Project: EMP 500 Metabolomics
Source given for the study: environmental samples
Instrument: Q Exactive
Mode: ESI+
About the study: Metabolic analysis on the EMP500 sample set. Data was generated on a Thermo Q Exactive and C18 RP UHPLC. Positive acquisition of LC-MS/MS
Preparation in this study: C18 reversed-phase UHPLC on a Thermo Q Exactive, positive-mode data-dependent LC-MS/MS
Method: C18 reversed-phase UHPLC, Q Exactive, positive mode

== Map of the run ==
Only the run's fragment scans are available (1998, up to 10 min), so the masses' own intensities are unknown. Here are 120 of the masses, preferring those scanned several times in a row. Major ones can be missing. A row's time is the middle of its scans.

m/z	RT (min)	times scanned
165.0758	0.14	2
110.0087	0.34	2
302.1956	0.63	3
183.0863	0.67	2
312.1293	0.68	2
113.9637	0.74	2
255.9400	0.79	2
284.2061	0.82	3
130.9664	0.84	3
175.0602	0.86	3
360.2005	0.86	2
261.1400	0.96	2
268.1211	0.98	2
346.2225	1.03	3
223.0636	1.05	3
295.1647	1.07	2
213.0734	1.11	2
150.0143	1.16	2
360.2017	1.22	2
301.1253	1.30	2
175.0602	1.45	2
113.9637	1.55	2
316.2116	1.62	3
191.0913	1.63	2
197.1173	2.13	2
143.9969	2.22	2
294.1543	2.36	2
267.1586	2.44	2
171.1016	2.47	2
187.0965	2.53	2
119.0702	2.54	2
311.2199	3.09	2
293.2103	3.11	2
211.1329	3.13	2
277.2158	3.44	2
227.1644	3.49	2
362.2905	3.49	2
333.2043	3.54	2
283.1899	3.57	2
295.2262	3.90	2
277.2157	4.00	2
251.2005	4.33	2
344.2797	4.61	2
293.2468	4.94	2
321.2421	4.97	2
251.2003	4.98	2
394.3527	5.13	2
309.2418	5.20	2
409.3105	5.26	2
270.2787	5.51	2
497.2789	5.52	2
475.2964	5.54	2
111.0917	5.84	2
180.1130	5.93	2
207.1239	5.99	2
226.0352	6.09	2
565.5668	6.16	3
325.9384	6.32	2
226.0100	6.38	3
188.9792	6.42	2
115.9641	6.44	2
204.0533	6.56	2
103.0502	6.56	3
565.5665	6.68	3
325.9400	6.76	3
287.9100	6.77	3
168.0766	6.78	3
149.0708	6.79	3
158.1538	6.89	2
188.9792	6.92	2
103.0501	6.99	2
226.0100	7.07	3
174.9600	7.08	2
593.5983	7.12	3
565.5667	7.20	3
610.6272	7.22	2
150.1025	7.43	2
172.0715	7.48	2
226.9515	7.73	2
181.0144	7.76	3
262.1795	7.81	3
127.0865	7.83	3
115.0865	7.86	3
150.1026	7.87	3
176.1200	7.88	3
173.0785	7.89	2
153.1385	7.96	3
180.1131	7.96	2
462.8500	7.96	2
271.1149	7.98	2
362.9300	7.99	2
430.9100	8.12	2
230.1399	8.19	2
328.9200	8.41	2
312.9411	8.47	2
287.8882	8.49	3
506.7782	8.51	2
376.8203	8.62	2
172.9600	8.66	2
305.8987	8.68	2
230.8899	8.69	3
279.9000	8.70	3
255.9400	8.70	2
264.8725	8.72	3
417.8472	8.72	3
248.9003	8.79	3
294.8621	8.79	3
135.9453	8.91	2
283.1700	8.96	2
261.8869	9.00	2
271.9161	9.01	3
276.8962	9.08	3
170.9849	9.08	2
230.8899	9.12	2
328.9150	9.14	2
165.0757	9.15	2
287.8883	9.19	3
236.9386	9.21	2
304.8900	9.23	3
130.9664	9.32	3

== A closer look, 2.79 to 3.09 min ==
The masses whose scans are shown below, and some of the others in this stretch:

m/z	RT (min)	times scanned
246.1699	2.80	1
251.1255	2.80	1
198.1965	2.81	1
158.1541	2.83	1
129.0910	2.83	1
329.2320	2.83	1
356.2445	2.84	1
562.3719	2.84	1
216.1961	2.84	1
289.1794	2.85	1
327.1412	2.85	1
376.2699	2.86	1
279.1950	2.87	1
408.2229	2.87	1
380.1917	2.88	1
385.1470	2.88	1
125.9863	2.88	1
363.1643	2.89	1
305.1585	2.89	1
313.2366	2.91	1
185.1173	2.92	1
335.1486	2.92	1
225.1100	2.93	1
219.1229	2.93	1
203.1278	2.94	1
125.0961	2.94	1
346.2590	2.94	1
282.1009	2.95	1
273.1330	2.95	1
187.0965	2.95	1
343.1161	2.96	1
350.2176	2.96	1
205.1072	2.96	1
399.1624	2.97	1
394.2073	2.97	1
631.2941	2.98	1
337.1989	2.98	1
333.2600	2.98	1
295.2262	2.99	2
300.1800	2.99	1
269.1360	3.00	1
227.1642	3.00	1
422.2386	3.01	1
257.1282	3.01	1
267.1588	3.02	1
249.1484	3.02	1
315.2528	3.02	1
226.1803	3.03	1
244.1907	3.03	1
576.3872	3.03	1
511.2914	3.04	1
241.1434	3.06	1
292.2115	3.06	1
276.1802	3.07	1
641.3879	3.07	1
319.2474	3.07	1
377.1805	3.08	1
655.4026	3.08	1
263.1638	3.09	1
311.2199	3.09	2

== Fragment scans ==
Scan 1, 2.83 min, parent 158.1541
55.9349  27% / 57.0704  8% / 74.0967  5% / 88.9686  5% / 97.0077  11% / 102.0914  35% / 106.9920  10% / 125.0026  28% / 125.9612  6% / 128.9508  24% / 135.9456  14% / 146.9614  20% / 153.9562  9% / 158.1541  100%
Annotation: C9H20NO+; most likely C9H19NO as [M+H]+. No structure assigned.

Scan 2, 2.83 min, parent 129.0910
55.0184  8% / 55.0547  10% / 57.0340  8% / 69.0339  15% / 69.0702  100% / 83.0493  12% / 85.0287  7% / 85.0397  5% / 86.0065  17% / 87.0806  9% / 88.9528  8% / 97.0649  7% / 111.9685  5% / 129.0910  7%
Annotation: C7H13O2+; most likely C7H12O2 as [M+H]+. No structure assigned.
Peak assignments:
m/z 129.0910 precursor
m/z 97.0649 C6H9O+ (CH4O lost)
m/z 87.0806 C5H11O+ (C2H2O lost)
m/z 85.0287 C4H5O2+ (C3H8 lost)
m/z 83.0493 C5H7O+ (C2H6O lost)
m/z 69.0702 C5H9+ (C2H4O2 lost)
m/z 69.0339 C4H5O+ (C3H8O lost)
m/z 57.0340 C3H5O+ (C4H8O lost)
m/z 55.0547 C4H7+ (C3H6O2 lost)
m/z 55.0184 C3H3O+ (C4H10O lost)

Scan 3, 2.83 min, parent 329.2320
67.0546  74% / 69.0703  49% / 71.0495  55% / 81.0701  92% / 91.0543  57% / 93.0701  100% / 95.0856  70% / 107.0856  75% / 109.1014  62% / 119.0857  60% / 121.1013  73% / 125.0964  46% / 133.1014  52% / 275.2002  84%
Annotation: C18H33O5+; most likely C18H32O5 as [M+H]+. No structure assigned.
Peak assignments:
m/z 275.2002 C18H27O2+ (3 H2O lost)
m/z 133.1014 C10H13+
m/z 125.0964 C8H13O+
m/z 121.1013 C9H13+
m/z 119.0857 C9H11+
m/z 109.1014 C8H13+
m/z 107.0856 C8H11+
m/z 95.0856 C7H11+
m/z 93.0701 C7H9+
m/z 91.0543 C7H7+
m/z 81.0701 C6H9+
m/z 71.0495 C4H7O+
m/z 69.0703 C5H9+
m/z 67.0546 C5H7+

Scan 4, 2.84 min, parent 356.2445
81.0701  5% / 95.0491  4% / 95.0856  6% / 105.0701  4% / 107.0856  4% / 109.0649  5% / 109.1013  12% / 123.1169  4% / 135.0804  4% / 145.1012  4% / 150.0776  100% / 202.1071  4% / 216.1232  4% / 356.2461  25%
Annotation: Tentative composition C19H34NO5+. A better scan would help confirm this. Much of the strong signal is not assigned to this ion.

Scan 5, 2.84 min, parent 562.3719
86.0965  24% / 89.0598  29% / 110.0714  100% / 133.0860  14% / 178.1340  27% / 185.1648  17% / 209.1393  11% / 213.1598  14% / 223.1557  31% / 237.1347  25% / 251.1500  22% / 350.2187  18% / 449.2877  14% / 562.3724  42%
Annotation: C28H48N7O5+; most likely C28H47N7O5 as [M+H]+. No structure assigned.
Peak assignments:
m/z 562.3724 precursor
m/z 449.2877 C22H37N6O4+ (C6H11NO lost)
m/z 350.2187 C17H28N5O3+
m/z 251.1500 C12H19N4O2+
m/z 237.1347 C11H17N4O2+
m/z 223.1557 C11H19N4O+
m/z 213.1598 C11H21N2O2+
m/z 185.1648 C10H21N2O+
m/z 178.1340 C10H16N3+
m/z 110.0714 C5H8N3+
m/z 86.0965 C5H12N+

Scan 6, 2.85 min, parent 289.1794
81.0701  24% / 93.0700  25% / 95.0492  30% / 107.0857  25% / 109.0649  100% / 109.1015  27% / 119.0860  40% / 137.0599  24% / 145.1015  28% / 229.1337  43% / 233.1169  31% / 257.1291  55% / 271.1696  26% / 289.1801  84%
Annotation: Ion formula C18H25O3+; adduct and structure open.
Peak assignments:
m/z 289.1801 precursor
m/z 271.1696 C18H23O2+ (H2O lost)
m/z 233.1169 C14H17O3+ (C4H8 lost)
m/z 145.1015 C11H13+ (C7H12O3 lost)
m/z 137.0599 C8H9O2+ (C10H16O lost)
m/z 119.0860 C9H11+ (C9H14O3 lost)
m/z 109.1015 C8H13+ (C10H12O3 lost)
m/z 109.0649 C7H9O+ (C11H16O2 lost)
m/z 107.0857 C8H11+ (C10H14O3 lost)
m/z 95.0492 C6H7O+ (C12H18O2 lost)
m/z 93.0700 C7H9+ (C11H16O3 lost)
m/z 81.0701 C6H9+

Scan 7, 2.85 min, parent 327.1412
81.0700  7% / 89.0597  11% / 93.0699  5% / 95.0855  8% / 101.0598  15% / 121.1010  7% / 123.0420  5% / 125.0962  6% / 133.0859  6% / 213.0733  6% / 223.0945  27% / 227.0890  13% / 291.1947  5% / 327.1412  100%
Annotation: C14H24NaO7+; most likely C14H24O7 as [M+Na]+. No structure assigned.
Peak assignments:
m/z 327.1412 precursor
m/z 227.0890 C9H16NaO5+ (C5H8O2 lost)
m/z 223.0945 C10H16NaO4+ (C4H8O3 lost)
m/z 213.0733 C8H14NaO5+ (C6H10O2 lost)
m/z 133.0859 C6H13O3+ (C8H11NaO4 lost)
m/z 125.0962 C8H13O+
m/z 123.0420 C5H8NaO2+
m/z 121.1010 C9H13+
m/z 101.0598 C5H9O2+
m/z 95.0855 C7H11+
m/z 93.0699 C7H9+
m/z 89.0597 C4H9O2+
m/z 81.0700 C6H9+

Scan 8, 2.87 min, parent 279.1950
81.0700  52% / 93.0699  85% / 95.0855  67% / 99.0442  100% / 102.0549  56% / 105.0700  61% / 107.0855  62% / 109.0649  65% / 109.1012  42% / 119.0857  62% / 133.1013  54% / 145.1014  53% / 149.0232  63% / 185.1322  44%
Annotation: C17H27O3+; most likely C17H26O3 as [M+H]+. No structure assigned.
Peak assignments:
m/z 185.1322 C14H17+
m/z 145.1014 C11H13+ (C6H14O3 lost)
m/z 133.1013 C10H13+ (C7H14O3 lost)
m/z 119.0857 C9H11+ (C8H16O3 lost)
m/z 109.1012 C8H13+ (C9H14O3 lost)
m/z 109.0649 C7H9O+ (C10H18O2 lost)
m/z 107.0855 C8H11+ (C9H16O3 lost)
m/z 105.0700 C8H9+ (C9H18O3 lost)
m/z 99.0442 C5H7O2+ (C12H20O lost)
m/z 95.0855 C7H11+ (C10H16O3 lost)
m/z 93.0699 C7H9+ (C10H18O3 lost)
m/z 81.0700 C6H9+ (C11H18O3 lost)

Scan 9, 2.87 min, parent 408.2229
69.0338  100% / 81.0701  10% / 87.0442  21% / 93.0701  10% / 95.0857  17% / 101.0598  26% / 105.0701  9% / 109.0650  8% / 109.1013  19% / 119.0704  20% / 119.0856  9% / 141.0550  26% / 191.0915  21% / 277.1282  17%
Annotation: Tentative composition C18H34NO9+.
Peak assignments:
m/z 277.1282 C12H21O7+ (C6H13NO2 lost)
m/z 191.0915 C8H15O5+
m/z 141.0550 C7H9O3+
m/z 119.0856 C9H11+
m/z 119.0704 C5H11O3+
m/z 109.1013 C8H13+
m/z 109.0650 C7H9O+
m/z 105.0701 C8H9+
m/z 101.0598 C5H9O2+
m/z 95.0857 C7H11+
m/z 93.0701 C7H9+
m/z 87.0442 C4H7O2+
m/z 81.0701 C6H9+
m/z 69.0338 C4H5O+

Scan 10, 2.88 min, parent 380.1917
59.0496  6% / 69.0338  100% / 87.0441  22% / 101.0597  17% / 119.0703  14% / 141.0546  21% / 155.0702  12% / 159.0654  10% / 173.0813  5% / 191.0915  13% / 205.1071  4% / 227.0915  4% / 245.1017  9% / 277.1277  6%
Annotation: C16H30NO9+; most likely C16H26O9 as [M+NH4]+. No structure assigned.
Candidates for C16H26O9 [M+NH4]+, with the chance of each:
CC(O)CC(=O)OC(C)CC(=O)OC(C)CC(=O)OC(C)CC(=O)O: 0.42
none of these: 0.58
Peak assignments:
m/z 277.1277 C12H21O7+ (C4H9NO2 lost)
m/z 245.1017 C11H17O6+ (C5H13NO3 lost)
m/z 205.1071 C9H17O5+ (C7H13NO4 lost)
m/z 191.0915 C8H15O5+ (C8H15NO4 lost)
m/z 173.0813 C8H13O4+
m/z 159.0654 C7H11O4+
m/z 155.0702 C8H11O3+
m/z 141.0546 C7H9O3+
m/z 119.0703 C5H11O3+
m/z 101.0597 C5H9O2+
m/z 87.0441 C4H7O2+
m/z 69.0338 C4H5O+
m/z 59.0496 C3H7O+

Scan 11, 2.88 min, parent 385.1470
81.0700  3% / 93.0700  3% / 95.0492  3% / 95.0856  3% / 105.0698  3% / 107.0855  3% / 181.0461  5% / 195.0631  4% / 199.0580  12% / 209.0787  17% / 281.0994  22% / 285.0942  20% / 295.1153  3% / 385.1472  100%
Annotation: Comes out with scan 10, and together they fit one molecule, C16H26O9, as [M+NH4]+ there and [M+Na]+ here. So this ion is probably C16H26NaO9+.
Peak assignments:
m/z 385.1472 precursor
m/z 295.1153 C13H20NaO6+ (C3H6O3 lost)
m/z 285.0942 C11H18NaO7+ (C5H8O2 lost)
m/z 281.0994 C12H18NaO6+ (C4H8O3 lost)
m/z 209.0787 C9H14NaO4+ (C7H12O5 lost)
m/z 199.0580 C7H12NaO5+ (C9H14O4 lost)
m/z 195.0631 C8H12NaO4+ (C8H14O5 lost)
m/z 107.0855 C8H11+
m/z 105.0698 C8H9+
m/z 95.0856 C7H11+
m/z 95.0492 C6H7O+
m/z 93.0700 C7H9+
m/z 81.0700 C6H9+

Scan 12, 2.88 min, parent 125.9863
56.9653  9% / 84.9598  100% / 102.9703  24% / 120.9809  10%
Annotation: Probably not a sample metabolite as such: calcium adduct ion, CaC3H4NO2+.

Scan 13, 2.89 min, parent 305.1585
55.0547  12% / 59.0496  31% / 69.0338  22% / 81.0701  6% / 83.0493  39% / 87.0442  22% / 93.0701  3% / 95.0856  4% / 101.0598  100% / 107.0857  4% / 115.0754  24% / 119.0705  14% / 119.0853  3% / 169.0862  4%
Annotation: Comes out with scan 7, and the two masses fit one molecule, C14H24O7, as [M+Na]+ there and [M+H]+ here. So this ion is probably C14H25O7+.
Peak assignments:
m/z 169.0862 C9H13O3+ (C5H12O4 lost)
m/z 119.0705 C5H11O3+ (C9H14O4 lost)
m/z 115.0754 C6H11O2+ (C8H14O5 lost)
m/z 107.0857 C8H11+ (C6H14O7 lost)
m/z 101.0598 C5H9O2+
m/z 95.0856 C7H11+
m/z 87.0442 C4H7O2+
m/z 83.0493 C5H7O+
m/z 81.0701 C6H9+
m/z 69.0338 C4H5O+
m/z 59.0496 C3H7O+
m/z 55.0547 C4H7+

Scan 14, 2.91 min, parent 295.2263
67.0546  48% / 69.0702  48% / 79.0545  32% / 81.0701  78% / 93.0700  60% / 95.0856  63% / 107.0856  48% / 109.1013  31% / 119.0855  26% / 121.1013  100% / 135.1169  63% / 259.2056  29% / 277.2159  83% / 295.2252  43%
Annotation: Ion formula C18H31O3+; adduct and structure open.
Peak assignments:
m/z 295.2252 precursor
m/z 277.2159 C18H29O2+ (H2O lost)
m/z 259.2056 C18H27O+ (2 H2O lost)
m/z 135.1169 C10H15+ (C8H16O3 lost)
m/z 121.1013 C9H13+ (C9H18O3 lost)
m/z 119.0855 C9H11+ (C9H20O3 lost)
m/z 109.1013 C8H13+ (C10H18O3 lost)
m/z 107.0856 C8H11+ (C10H20O3 lost)
m/z 95.0856 C7H11+
m/z 93.0700 C7H9+
m/z 81.0701 C6H9+
m/z 79.0545 C6H7+
m/z 69.0702 C5H9+
m/z 67.0546 C5H7+

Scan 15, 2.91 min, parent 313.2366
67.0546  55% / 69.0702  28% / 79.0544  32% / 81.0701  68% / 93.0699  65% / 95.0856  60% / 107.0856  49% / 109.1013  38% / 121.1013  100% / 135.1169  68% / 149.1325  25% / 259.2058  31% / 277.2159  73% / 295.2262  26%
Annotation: A weak lead: FA 18:1;O3, C18H34O5, [M+H-H2O]+.
Peak assignments:
m/z 295.2262 C18H31O3+ (H2O lost)
m/z 277.2159 C18H29O2+ (2 H2O lost)
m/z 259.2058 C18H27O+ (3 H2O lost)
m/z 149.1325 C11H17+ (C7H16O4 lost)
m/z 135.1169 C10H15+ (C8H18O4 lost)
m/z 121.1013 C9H13+ (C9H20O4 lost)
m/z 109.1013 C8H13+
m/z 107.0856 C8H11+
m/z 95.0856 C7H11+
m/z 93.0699 C7H9+
m/z 81.0701 C6H9+
m/z 79.0544 C6H7+
m/z 69.0702 C5H9+
m/z 67.0546 C5H7+

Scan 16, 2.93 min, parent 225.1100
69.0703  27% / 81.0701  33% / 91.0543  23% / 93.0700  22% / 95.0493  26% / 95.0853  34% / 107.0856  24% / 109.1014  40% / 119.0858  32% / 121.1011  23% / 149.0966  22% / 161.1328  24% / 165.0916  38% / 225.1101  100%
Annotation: C10H18NaO4+; most likely C10H18O4 as [M+Na]+. No structure assigned. A better scan would help confirm this.
Peak assignments:
m/z 225.1101 precursor
m/z 165.0916 C10H13O2+
m/z 149.0966 C10H13O+
m/z 121.1011 C9H13+
m/z 119.0858 C9H11+
m/z 109.1014 C8H13+ (C2H5NaO4 lost)
m/z 107.0856 C8H11+
m/z 95.0853 C7H11+ (C3H7NaO4 lost)
m/z 95.0493 C6H7O+
m/z 93.0700 C7H9+
m/z 91.0543 C7H7+
m/z 81.0701 C6H9+ (C4H9NaO4 lost)
m/z 69.0703 C5H9+ (C5H9NaO4 lost)

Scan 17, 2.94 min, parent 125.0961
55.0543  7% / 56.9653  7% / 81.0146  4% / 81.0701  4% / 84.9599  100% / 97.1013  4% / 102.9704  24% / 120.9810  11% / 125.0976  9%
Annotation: Tentative composition C8H13O+. Possibly formed in the source. Much of the strong signal is not assigned to this ion.

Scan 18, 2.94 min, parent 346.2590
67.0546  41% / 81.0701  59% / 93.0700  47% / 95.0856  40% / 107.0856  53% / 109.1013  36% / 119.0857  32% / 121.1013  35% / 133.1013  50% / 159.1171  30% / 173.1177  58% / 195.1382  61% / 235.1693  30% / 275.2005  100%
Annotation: C18H36NO5+; most likely C18H32O5 as [M+NH4]+. No structure assigned.
Peak assignments:
m/z 275.2005 C18H27O2+
m/z 235.1693 C15H23O2+
m/z 173.1177 C9H17O3+ (C9H19NO2 lost)
m/z 159.1171 C12H15+
m/z 133.1013 C10H13+
m/z 121.1013 C9H13+
m/z 119.0857 C9H11+
m/z 109.1013 C8H13+
m/z 107.0856 C8H11+
m/z 95.0856 C7H11+
m/z 93.0700 C7H9+
m/z 81.0701 C6H9+
m/z 67.0546 C5H7+

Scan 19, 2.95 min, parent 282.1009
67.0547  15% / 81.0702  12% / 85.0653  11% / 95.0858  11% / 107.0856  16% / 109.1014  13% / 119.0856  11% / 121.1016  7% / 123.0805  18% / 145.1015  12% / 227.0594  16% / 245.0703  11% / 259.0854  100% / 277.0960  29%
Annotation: Small ions: 145.1015 C11H13+, 121.1016 C9H13+, 119.0856 C9H11+, 109.1014 C8H13+, 107.0856 C8H11+, 95.0858 C7H11+, 85.0653 C5H9O+, 81.0702 C6H9+, 67.0547 C5H7+. Formula: undetermined. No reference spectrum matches.

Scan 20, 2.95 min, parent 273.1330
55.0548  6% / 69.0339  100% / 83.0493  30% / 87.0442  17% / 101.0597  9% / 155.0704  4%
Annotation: C13H21O6+; most likely C13H20O6 as [M+H]+. No structure assigned.
Candidates for C13H20O6 [M+H]+, with the chance of each:
CC1CCC(=O)OC(C)CC(=O)OC(C)CC(=O)O1 (in silico): 0.15
CC1CC(=O)OC(CCCC2OC(=O)CC(C)O2)O1: 0.11
CCC1CC(=O)OC(C)CC(=O)OC(C)CC(=O)O1: 0.05
C=C(C)C(=O)OCC(CO)(CO)COC(=O)C(=C)C: 0.04
none of these: 0.65
Peak assignments:
m/z 101.0597 C5H9O2+ (C8H12O4 lost)
m/z 87.0442 C4H7O2+ (C9H14O4 lost)
m/z 83.0493 C5H7O+ (C8H14O5 lost)
m/z 69.0339 C4H5O+
m/z 55.0548 C4H7+

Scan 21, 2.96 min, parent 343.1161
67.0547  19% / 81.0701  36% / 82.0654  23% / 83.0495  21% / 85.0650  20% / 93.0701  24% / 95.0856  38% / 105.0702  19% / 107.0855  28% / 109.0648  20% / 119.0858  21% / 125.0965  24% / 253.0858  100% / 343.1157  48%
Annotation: Tentative composition C17H20NaO6+. A better scan would help confirm this.
Peak assignments:
m/z 343.1157 precursor
m/z 253.0858 C16H13O3+
m/z 125.0965 C8H13O+
m/z 119.0858 C9H11+
m/z 109.0648 C7H9O+
m/z 107.0855 C8H11+
m/z 105.0702 C8H9+
m/z 95.0856 C7H11+
m/z 93.0701 C7H9+
m/z 85.0650 C5H9O+
m/z 83.0495 C5H7O+
m/z 81.0701 C6H9+
m/z 67.0547 C5H7+

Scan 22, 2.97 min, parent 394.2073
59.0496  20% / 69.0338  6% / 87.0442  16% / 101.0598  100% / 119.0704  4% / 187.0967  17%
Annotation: Tentative composition C17H32NO9+.
Candidates for C17H28O9 [M+NH4]+, with the chance of each:
COC(=O)CC(C)OC(=O)CC(C)OC(=O)CC(C)OC(=O)CC(C)O (in silico): 0.13
none of these: 0.87
Peak assignments:
m/z 187.0967 C9H15O4+
m/z 119.0704 C5H11O3+
m/z 101.0598 C5H9O2+
m/z 87.0442 C4H7O2+
m/z 69.0338 C4H5O+
m/z 59.0496 C3H7O+

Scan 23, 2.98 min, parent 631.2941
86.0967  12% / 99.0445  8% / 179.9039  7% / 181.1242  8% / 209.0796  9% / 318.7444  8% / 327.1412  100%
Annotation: Small ions: 99.0445 C5H7O2+, 86.0967 C5H12N+. Formula: undetermined. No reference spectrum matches.

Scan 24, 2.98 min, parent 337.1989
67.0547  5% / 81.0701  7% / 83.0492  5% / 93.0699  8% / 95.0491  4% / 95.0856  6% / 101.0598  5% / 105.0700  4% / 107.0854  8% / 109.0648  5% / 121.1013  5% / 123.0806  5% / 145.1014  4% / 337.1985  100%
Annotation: Small ions: 145.1014 C11H13+, 123.0806 C8H11O+, 121.1013 C9H13+, 107.0854 C8H11+, 105.0700 C8H9+, 101.0598 C5H9O2+, 95.0856 C7H11+, 93.0699 C7H9+, 81.0701 C6H9+, 67.0547 C5H7+. Candidate ion formulas, none certain: C19H29O5+ 0.43. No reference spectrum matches.

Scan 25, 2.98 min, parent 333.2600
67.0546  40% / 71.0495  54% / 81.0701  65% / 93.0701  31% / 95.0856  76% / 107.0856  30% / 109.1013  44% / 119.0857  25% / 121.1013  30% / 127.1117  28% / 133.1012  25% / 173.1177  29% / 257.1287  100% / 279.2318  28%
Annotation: Small ions: 133.1012 C10H13+, 121.1013 C9H13+, 119.0857 C9H11+, 109.1013 C8H13+, 107.0856 C8H11+, 95.0856 C7H11+, 93.0701 C7H9+, 81.0701 C6H9+, 71.0495 C4H7O+, 67.0546 C5H7+. Formula: undetermined. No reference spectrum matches.

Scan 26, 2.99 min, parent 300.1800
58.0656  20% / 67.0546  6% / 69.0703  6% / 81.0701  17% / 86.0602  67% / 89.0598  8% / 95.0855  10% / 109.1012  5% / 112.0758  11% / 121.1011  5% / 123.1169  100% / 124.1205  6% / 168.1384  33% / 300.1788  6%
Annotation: Tentative composition C15H26NO5+.
Peak assignments:
m/z 300.1788 precursor
m/z 168.1384 C10H18NO+ (C5H8O4 lost)
m/z 123.1169 C9H15+ (C6H11NO5 lost)
m/z 121.1011 C9H13+ (C6H13NO5 lost)
m/z 112.0758 C6H10NO+ (C9H16O4 lost)
m/z 109.1012 C8H13+ (C7H13NO5 lost)
m/z 95.0855 C7H11+
m/z 89.0598 C4H9O2+
m/z 86.0602 C4H8NO+
m/z 81.0701 C6H9+
m/z 69.0703 C5H9+
m/z 67.0546 C5H7+
m/z 58.0656 C3H8N+

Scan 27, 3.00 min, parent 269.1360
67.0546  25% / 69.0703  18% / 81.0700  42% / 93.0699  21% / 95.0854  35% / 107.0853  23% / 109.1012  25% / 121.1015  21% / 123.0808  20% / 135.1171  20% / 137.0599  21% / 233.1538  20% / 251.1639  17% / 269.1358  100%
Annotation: Tentative composition C12H22NaO5+.
Peak assignments:
m/z 269.1358 precursor
m/z 137.0599 C8H9O2+
m/z 135.1171 C10H15+
m/z 123.0808 C8H11O+
m/z 121.1015 C9H13+
m/z 109.1012 C8H13+ (C4H9NaO5 lost)
m/z 107.0853 C8H11+
m/z 95.0854 C7H11+ (C5H11NaO5 lost)
m/z 93.0699 C7H9+
m/z 81.0700 C6H9+ (C6H13NaO5 lost)
m/z 69.0703 C5H9+
m/z 67.0546 C5H7+

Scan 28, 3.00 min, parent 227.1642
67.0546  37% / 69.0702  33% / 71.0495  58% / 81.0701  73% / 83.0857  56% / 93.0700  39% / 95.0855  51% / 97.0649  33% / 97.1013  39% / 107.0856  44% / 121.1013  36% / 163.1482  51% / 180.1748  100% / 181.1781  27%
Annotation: Ion formula C13H23O3+; adduct and structure open.
Peak assignments:
m/z 163.1482 C12H19+ (CH2O2 + H2O lost)
m/z 121.1013 C9H13+ (C4H10O3 lost)
m/z 107.0856 C8H11+ (C5H12O3 lost)
m/z 97.1013 C7H13+ (C6H10O3 lost)
m/z 97.0649 C6H9O+ (C7H14O2 lost)
m/z 95.0855 C7H11+ (C6H12O3 lost)
m/z 93.0700 C7H9+ (C6H14O3 lost)
m/z 83.0857 C6H11+ (C7H12O3 lost)
m/z 81.0701 C6H9+ (C7H14O3 lost)
m/z 71.0495 C4H7O+ (C9H16O2 lost)
m/z 69.0702 C5H9+ (C8H14O3 lost)
m/z 67.0546 C5H7+ (C8H16O3 lost)

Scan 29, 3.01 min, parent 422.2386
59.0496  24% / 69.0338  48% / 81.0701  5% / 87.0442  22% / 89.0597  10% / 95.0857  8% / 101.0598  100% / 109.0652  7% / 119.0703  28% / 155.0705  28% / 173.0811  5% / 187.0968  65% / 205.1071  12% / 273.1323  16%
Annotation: Tentative composition C19H36NO9+.
Peak assignments:
m/z 273.1323 C13H21O6+ (C6H15NO3 lost)
m/z 205.1071 C9H17O5+
m/z 187.0968 C9H15O4+
m/z 173.0811 C8H13O4+
m/z 155.0705 C8H11O3+
m/z 119.0703 C5H11O3+
m/z 109.0652 C7H9O+
m/z 101.0598 C5H9O2+
m/z 95.0857 C7H11+
m/z 89.0597 C4H9O2+
m/z 87.0442 C4H7O2+
m/z 81.0701 C6H9+
m/z 69.0338 C4H5O+
m/z 59.0496 C3H7O+

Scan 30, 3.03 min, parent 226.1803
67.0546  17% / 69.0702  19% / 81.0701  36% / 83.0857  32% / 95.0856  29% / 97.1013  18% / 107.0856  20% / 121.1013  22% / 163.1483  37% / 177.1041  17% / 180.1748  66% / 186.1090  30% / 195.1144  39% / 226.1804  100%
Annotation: Tentative composition C13H24NO2+.
Peak assignments:
m/z 226.1804 precursor
m/z 180.1748 C12H22N+ (CH2O2 lost)
m/z 163.1483 C12H19+ (CH5NO2 lost)
m/z 121.1013 C9H13+ (C4H11NO2 lost)
m/z 107.0856 C8H11+ (C5H13NO2 lost)
m/z 97.1013 C7H13+ (C6H11NO2 lost)
m/z 95.0856 C7H11+ (C6H13NO2 lost)
m/z 83.0857 C6H11+ (C7H13NO2 lost)
m/z 81.0701 C6H9+ (C7H15NO2 lost)
m/z 69.0702 C5H9+ (C8H15NO2 lost)
m/z 67.0546 C5H7+ (C8H17NO2 lost)

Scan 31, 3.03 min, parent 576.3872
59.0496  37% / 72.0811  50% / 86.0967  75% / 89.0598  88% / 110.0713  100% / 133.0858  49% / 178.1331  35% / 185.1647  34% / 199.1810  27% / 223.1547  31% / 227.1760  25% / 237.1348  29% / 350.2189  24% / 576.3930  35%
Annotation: Tentative composition C29H50N7O5+.
Peak assignments:
m/z 576.3930 precursor
m/z 350.2189 C17H28N5O3+
m/z 237.1348 C11H17N4O2+
m/z 227.1760 C12H23N2O2+
m/z 199.1810 C11H23N2O+
m/z 185.1647 C10H21N2O+
m/z 178.1331 C10H16N3+
m/z 110.0713 C5H8N3+
m/z 86.0967 C5H12N+
m/z 72.0811 C4H10N+
m/z 59.0496 C3H7O+

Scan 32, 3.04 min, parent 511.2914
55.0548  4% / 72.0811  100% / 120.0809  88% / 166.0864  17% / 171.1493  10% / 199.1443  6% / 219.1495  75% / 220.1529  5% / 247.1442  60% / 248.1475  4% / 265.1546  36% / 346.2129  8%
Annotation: [M+H]+ of C28H38N4O5; probably Bilaid A, CC(C)C(NC(=O)C(N)Cc1ccccc1)C(=O)NC(C(=O)NC(Cc1ccccc1)C(=O)O)C(C)C or a near isomer.
Peak assignments:
m/z 346.2129 C19H28N3O3+ (C9H11NO2 lost)
m/z 265.1546 C14H21N2O3+
m/z 247.1442 C14H19N2O2+
m/z 219.1495 C13H19N2O+
m/z 199.1443 C10H19N2O2+
m/z 171.1493 C9H19N2O+
m/z 166.0864 C9H12NO2+
m/z 120.0809 C8H10N+
m/z 72.0811 C4H10N+

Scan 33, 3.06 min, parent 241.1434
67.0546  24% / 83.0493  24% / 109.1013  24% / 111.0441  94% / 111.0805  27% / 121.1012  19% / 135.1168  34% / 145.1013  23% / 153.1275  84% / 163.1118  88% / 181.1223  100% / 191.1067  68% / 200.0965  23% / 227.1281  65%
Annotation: C13H21O4+; most likely C13H20O4 as [M+H]+. No structure assigned.
Candidates for C13H20O4 [M+H]+, with the chance of each:
methyl 7-(3-hydroxy-5-oxocyclopenten-1-yl)heptanoate, COC(=O)CCCCCCC1=CC(O)CC1=O: 0.09
methyl 7-(2,5-dioxocyclopentyl)heptanoate, COC(=O)CCCCCCC1C(=O)CCC1=O: 0.09
methyl 7-(2-methyl-5-oxo-2H-furan-4-yl)heptanoate, COC(=O)CCCCCCC1=CC(C)OC1=O: 0.04
methyl 7-(4-hydroxy-5-oxocyclopenten-1-yl)heptanoate, COC(=O)CCCCCCC1=CCC(O)C1=O: 0.04
none of these: 0.74
Peak assignments:
m/z 227.1281 C12H19O4+ (CH2 lost)
m/z 191.1067 C12H15O2+
m/z 181.1223 C11H17O2+ (C2H4O2 lost)
m/z 163.1118 C11H15O+ (C2H6O3 lost)
m/z 153.1275 C10H17O+ (C3H4O3 lost)
m/z 145.1013 C11H13+
m/z 135.1168 C10H15+ (C3H6O4 lost)
m/z 121.1012 C9H13+ (C4H8O4 lost)
m/z 111.0805 C7H11O+ (C6H10O3 lost)
m/z 111.0441 C6H7O2+ (C7H14O2 lost)
m/z 109.1013 C8H13+ (C5H8O4 lost)
m/z 83.0493 C5H7O+ (C8H14O3 lost)
m/z 67.0546 C5H7+ (C8H14O4 lost)

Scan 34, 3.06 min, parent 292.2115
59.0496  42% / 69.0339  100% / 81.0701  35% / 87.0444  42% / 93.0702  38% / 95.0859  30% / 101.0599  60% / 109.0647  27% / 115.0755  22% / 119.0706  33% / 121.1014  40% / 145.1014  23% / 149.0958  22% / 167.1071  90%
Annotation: C14H30NO5+; most likely C14H26O5 as [M+NH4]+. No structure assigned. A better scan would help confirm this.
Peak assignments:
m/z 149.0958 C10H13O+
m/z 145.1014 C11H13+
m/z 121.1014 C9H13+
m/z 119.0706 C5H11O3+ (C9H19NO2 lost)
m/z 115.0755 C6H11O2+ (C8H19NO3 lost)
m/z 109.0647 C7H9O+
m/z 101.0599 C5H9O2+ (C9H21NO3 lost)
m/z 95.0859 C7H11+
m/z 93.0702 C7H9+
m/z 87.0444 C4H7O2+
m/z 81.0701 C6H9+
m/z 69.0339 C4H5O+
m/z 59.0496 C3H7O+

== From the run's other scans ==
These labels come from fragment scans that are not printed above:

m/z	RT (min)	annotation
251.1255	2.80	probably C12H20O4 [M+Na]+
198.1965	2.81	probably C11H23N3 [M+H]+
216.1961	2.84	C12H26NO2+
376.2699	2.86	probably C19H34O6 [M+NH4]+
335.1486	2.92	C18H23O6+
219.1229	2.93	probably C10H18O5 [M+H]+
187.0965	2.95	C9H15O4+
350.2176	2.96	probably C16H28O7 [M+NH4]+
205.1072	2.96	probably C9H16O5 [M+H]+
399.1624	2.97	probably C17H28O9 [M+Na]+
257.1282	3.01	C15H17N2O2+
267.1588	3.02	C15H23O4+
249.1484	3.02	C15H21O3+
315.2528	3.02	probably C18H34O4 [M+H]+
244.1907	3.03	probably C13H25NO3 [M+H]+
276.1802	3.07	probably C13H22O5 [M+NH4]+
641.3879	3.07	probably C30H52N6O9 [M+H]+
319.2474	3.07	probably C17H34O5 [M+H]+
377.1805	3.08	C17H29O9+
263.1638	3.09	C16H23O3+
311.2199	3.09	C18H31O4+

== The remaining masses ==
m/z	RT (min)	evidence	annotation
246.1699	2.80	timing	probably [M+NH4]+ of the molecule that gives 251.1255 (C12H20O4)
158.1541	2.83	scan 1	probably C9H19NO [M+H]+
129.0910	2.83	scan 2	probably C7H12O2 [M+H]+
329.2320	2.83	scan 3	probably C18H32O5 [M+H]+
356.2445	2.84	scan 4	tentatively C19H34NO5+ (the spectrum may be mixed)
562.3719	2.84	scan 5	probably C28H47N7O5 [M+H]+
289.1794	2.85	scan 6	C18H25O3+
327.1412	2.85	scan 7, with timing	probably [M+Na]+ of the molecule that gives 305.1585 (C14H24O7)
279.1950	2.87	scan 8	probably C17H26O3 [M+H]+
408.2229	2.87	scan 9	tentatively C18H34NO9+
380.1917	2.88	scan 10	probably C16H26O9 [M+NH4]+
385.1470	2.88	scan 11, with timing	probably [M+Na]+ of the molecule that gives 380.1917 (C16H26O9)
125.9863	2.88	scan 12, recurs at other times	probably a calcium adduct ion (perhaps background, or a peak's tail)
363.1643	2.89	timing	probably [M+H]+ of the molecule that gives 380.1917 (C16H26O9)
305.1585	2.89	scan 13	probably C14H24O7 [M+H]+
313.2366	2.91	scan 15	tentatively FA 18:1;O3, C18H34O5 [M+H-H2O]+
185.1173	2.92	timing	probably [M+H-H2O]+ of the molecule that gives 225.1100 (C10H18O4)
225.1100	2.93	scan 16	probably C10H18O4 [M+Na]+
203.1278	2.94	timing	probably [M+H]+ of the molecule that gives 225.1100 (C10H18O4)
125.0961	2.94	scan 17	tentatively C8H13O+ (the spectrum may be mixed)
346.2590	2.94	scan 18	probably C18H32O5 [M+NH4]+
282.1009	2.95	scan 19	no label
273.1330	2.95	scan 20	probably C13H20O6 [M+H]+
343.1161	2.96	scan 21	tentatively C17H20NaO6+
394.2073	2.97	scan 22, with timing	probably [M+NH4]+ of the molecule that gives 399.1624 (C17H28O9)
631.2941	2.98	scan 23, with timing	probably [2M+Na]+ of the molecule that gives 305.1585 (C14H24O7)
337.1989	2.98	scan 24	no label
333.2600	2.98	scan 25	no label
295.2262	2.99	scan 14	C18H31O3+
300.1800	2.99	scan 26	tentatively C15H26NO5+
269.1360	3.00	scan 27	tentatively C12H22NaO5+
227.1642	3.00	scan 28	C13H23O3+
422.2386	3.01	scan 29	tentatively C19H36NO9+
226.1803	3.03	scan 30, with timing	probably [M+H-H2O]+ of the molecule that gives 244.1907 (C13H25NO3)
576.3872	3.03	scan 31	tentatively C29H50N7O5+
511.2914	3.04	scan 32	likely Bilaid A or an isomer, C28H38N4O5 [M+H]+
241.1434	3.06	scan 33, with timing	probably [M+H-H2O]+ of the molecule that gives 276.1802 (C13H22O5)
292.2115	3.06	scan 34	probably C14H26O5 [M+NH4]+
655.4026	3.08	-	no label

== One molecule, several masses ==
- At 2.80 min, 2 masses probably come from one molecule, C12H20O4: 251.1255 [M+Na]+ and 246.1699 [M+NH4]+.
- At 2.88 min, 3 masses probably come from one molecule, C16H26O9: 380.1917 [M+NH4]+, 363.1643 [M+H]+ and 385.1470 [M+Na]+.
- At 2.89 min, 3 masses probably come from one molecule, C14H24O7: 305.1585 [M+H]+, 327.1412 [M+Na]+ and 631.2941 [2M+Na]+.
- At 2.93 min, 3 masses probably come from one molecule, C10H18O4: 225.1100 [M+Na]+, 203.1278 [M+H]+ and 185.1173 [M+H-H2O]+.
- At 2.97 min, 2 masses probably come from one molecule, C17H28O9: 399.1624 [M+Na]+ and 394.2073 [M+NH4]+.
- At 3.03 min, 2 masses probably come from one molecule, C13H25NO3: 244.1907 [M+H]+ and 226.1803 [M+H-H2O]+.
- At 3.07 min, 2 masses probably come from one molecule, C13H22O5: 276.1802 [M+NH4]+ and 241.1434 [M+H-H2O]+.